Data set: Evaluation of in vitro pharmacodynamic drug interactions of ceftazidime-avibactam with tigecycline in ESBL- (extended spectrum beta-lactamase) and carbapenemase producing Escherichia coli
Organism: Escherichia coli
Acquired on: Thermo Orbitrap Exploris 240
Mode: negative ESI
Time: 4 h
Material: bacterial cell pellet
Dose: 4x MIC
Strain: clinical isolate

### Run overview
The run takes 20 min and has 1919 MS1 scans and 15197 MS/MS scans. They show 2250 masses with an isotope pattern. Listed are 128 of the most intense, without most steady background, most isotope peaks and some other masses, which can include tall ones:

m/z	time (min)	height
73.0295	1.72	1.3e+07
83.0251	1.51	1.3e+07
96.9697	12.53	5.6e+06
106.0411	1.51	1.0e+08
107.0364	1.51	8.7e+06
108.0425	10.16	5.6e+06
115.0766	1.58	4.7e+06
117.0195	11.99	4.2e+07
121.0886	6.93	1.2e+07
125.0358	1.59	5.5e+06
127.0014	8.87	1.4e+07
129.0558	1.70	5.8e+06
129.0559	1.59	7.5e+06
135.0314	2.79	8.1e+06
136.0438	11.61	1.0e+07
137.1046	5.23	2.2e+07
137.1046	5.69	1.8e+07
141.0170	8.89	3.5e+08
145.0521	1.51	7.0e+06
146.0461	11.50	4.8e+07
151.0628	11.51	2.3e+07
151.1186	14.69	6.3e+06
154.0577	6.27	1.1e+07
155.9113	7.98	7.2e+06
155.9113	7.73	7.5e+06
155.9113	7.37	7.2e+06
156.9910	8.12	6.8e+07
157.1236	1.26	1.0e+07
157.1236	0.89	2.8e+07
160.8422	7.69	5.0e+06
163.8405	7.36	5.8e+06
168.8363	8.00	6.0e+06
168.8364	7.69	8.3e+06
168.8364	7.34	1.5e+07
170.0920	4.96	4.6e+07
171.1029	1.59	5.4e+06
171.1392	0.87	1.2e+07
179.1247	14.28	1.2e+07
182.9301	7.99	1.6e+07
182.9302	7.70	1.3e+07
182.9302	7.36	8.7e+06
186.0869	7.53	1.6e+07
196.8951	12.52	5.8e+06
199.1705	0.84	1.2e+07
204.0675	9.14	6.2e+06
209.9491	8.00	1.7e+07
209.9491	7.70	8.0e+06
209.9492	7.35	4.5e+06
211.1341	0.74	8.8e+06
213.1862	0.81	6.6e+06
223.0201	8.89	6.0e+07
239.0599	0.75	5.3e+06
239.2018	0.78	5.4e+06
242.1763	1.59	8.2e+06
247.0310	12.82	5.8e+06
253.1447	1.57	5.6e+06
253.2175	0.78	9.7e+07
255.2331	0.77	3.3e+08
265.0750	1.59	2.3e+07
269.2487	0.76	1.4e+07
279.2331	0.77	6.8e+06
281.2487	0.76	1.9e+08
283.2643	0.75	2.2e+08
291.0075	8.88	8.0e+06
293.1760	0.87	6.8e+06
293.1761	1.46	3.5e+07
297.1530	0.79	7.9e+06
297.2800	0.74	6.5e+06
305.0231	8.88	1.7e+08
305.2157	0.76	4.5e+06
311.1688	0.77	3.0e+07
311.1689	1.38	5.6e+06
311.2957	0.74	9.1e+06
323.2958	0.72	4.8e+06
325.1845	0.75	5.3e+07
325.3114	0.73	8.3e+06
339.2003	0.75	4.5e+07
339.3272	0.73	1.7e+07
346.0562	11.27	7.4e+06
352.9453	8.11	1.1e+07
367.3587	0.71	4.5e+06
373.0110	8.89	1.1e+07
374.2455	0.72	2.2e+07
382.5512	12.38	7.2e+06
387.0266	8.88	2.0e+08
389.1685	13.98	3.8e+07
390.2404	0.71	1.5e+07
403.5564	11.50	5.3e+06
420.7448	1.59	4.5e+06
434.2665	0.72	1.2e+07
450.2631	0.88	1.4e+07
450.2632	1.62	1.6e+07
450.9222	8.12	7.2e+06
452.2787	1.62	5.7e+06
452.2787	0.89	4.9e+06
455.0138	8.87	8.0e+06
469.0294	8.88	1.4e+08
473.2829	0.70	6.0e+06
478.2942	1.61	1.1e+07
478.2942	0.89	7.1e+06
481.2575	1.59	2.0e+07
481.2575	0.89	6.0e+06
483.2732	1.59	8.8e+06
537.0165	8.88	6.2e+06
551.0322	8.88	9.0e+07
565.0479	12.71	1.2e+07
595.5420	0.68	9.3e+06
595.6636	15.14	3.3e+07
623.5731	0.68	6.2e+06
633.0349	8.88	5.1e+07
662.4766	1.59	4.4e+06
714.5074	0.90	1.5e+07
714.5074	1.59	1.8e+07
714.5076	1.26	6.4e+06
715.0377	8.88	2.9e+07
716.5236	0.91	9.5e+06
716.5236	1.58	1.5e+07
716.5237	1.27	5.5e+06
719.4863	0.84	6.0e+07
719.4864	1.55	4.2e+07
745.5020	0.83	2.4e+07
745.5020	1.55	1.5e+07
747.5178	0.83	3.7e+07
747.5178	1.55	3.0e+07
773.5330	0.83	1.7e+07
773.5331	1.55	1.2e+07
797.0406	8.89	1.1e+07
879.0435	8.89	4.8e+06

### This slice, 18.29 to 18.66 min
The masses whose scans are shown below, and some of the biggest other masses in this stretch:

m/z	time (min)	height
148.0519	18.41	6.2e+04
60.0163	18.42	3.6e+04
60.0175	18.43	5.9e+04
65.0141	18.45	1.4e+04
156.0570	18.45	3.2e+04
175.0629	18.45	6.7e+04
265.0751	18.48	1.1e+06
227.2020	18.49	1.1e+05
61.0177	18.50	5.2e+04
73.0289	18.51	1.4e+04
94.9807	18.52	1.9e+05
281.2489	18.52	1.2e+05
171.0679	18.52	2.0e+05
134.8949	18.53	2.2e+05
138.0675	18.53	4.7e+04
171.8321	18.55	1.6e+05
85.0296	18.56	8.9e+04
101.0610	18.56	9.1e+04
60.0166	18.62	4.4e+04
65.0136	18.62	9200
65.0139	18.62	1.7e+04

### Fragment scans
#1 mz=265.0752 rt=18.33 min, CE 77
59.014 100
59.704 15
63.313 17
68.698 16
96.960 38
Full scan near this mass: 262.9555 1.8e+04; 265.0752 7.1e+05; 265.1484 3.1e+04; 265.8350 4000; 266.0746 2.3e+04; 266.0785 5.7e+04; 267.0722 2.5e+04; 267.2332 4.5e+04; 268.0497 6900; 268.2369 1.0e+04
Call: Ion formula C10H17O6S-; adduct and structure open. A better scan would help confirm this. Estimated probability 0.90.
Peak formulas, by exact mass: 96.960: HO4S- (loss of C10H16O2) | 59.014: C2H3O2-

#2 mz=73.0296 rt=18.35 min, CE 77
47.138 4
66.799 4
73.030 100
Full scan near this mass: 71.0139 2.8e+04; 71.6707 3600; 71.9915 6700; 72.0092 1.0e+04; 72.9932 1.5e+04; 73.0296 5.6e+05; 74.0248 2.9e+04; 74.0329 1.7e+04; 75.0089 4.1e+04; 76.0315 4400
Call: Ion formula C3H5O2-; adduct and structure open. A better scan would help confirm this.

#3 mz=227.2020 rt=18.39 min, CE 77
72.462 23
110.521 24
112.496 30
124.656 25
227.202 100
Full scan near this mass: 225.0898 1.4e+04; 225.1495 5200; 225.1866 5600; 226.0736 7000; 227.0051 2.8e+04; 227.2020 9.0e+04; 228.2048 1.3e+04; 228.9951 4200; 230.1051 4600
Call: Tentative composition C14H27O2-. A better scan would help confirm this. Much of the strong signal is not assigned to this ion.

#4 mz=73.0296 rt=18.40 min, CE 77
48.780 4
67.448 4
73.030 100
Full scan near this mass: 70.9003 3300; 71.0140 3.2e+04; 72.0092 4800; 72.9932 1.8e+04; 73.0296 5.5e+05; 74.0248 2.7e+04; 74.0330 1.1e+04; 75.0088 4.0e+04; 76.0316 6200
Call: Tentative composition C3H5O2-. A better scan would help confirm this.

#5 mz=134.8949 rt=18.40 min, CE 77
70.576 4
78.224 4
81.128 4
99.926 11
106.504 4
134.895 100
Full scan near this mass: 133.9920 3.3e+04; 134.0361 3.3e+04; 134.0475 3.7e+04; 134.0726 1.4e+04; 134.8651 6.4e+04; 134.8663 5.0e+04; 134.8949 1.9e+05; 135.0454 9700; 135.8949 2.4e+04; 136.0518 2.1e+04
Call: Likely inorganic or metal-containing ion. A better scan would help confirm this. Estimated probability 0.78.

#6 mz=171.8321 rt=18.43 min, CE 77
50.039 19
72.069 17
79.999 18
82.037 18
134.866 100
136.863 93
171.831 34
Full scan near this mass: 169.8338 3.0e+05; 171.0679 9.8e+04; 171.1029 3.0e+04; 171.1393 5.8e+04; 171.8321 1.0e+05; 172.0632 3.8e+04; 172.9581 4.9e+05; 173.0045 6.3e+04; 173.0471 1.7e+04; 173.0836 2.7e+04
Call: Likely inorganic or metal-containing ion. A better scan would help confirm this. Estimated probability 0.78.

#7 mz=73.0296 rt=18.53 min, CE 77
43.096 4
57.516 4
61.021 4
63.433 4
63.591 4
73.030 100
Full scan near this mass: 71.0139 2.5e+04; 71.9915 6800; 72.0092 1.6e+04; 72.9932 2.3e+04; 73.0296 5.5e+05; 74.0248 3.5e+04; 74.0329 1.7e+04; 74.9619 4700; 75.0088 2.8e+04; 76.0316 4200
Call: Tentative composition C3H5O2-. A better scan would help confirm this.

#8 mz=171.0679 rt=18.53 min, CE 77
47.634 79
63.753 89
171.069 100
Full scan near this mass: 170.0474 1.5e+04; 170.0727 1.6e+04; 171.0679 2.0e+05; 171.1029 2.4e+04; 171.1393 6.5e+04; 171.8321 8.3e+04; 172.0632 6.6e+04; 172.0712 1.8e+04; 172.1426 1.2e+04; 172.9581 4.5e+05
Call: Tentative composition C9H7N4-. A better scan would help confirm this.

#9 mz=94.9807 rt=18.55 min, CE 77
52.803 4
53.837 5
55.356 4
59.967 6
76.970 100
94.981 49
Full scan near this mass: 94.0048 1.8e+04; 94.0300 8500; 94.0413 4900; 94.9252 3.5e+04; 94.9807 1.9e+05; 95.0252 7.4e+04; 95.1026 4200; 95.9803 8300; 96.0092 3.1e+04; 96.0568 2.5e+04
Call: Ion formula CH3O3S-; adduct and structure open. A better scan would help confirm this. Estimated probability 0.90.
Peak formulas, by exact mass: 94.981: precursor | 76.970: CHO2S- (loss of H2O)
Ranked candidates for CH4O3S [M-H]-: Methanesulfonic acid, CS(=O)(=O)O (0.23) | C=S(=O)(O)O (0.03) | not listed (0.74)

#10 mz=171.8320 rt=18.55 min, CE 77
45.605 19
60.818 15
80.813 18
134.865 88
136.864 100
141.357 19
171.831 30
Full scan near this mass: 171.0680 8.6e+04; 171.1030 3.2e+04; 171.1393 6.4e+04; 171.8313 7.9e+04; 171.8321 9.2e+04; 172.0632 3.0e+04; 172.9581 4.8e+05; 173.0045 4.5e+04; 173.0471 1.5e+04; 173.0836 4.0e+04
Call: Likely inorganic or metal-containing ion. A better scan would help confirm this. Estimated probability 0.78. The spectrum may be mixed.

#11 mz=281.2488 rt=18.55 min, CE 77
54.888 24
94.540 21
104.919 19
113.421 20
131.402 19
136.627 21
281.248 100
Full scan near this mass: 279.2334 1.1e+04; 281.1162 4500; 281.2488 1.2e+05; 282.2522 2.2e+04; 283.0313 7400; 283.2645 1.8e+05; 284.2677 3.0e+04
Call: Ion formula C18H33O2-; adduct and structure open. A better scan would help confirm this. Much of the strong signal is not assigned to this ion.

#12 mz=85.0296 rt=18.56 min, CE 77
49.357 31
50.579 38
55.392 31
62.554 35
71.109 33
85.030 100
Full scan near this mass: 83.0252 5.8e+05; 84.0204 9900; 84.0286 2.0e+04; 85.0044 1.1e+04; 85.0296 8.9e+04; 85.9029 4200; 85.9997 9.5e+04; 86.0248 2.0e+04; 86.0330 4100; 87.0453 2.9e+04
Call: Ion formula C4H5O2-; adduct and structure open. A better scan would help confirm this. Much of the strong signal is not assigned to this ion.

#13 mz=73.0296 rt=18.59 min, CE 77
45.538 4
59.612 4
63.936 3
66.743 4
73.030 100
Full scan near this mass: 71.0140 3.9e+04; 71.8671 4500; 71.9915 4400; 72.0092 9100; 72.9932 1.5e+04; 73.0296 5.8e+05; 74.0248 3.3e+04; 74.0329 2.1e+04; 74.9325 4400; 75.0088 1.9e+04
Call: Ion formula C3H5O2-; adduct and structure open. A better scan would help confirm this.

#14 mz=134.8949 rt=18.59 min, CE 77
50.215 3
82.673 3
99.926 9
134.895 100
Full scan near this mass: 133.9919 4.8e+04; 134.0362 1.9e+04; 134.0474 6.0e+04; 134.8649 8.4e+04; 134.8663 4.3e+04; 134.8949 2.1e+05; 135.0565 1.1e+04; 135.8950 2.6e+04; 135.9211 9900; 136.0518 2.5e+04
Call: Likely inorganic or metal-containing ion. A better scan would help confirm this. Estimated probability 0.78.

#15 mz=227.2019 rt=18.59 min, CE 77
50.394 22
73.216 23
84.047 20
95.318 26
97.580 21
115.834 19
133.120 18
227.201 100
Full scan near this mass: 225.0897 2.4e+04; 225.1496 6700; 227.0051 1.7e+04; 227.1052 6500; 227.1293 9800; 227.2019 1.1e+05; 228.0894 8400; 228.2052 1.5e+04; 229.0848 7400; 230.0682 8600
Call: Ion formula C14H27O2-; adduct and structure open. A better scan would help confirm this. Much of the strong signal is not assigned to this ion.

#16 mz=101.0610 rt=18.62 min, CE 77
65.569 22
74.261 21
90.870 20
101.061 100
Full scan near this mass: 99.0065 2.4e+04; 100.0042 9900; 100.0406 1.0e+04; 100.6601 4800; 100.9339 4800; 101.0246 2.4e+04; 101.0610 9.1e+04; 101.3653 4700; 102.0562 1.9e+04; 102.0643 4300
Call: Ion formula C5H9O2-; adduct and structure open. A better scan would help confirm this.

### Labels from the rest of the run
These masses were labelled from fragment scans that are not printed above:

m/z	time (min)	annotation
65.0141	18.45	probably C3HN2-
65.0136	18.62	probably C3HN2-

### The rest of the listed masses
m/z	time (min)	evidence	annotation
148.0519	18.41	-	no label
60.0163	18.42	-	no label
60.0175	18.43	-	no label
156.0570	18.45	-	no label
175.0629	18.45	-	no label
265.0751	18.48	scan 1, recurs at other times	probably C10H17O6S- (perhaps background, or a peak's tail)
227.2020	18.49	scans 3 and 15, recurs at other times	tentatively C14H27O2- (the spectrum may be mixed) (perhaps background, or a peak's tail)
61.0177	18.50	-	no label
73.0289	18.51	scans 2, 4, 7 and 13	probably C3H5O2-
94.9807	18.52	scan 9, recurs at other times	probably CH3O3S- (perhaps background, or a peak's tail)
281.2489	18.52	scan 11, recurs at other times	probably C18H33O2- (the spectrum may be mixed) (perhaps background, or a peak's tail)
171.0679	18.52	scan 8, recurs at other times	tentatively C9H7N4- (perhaps background, or a peak's tail)
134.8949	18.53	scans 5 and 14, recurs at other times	probably an inorganic or metal-containing ion (perhaps background, or a peak's tail)
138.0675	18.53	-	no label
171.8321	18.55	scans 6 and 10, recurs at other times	probably an inorganic or metal-containing ion (perhaps background, or a peak's tail)
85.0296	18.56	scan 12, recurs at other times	probably C4H5O2- (the spectrum may be mixed) (perhaps background, or a peak's tail)
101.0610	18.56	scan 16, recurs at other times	probably C5H9O2- (perhaps background, or a peak's tail)
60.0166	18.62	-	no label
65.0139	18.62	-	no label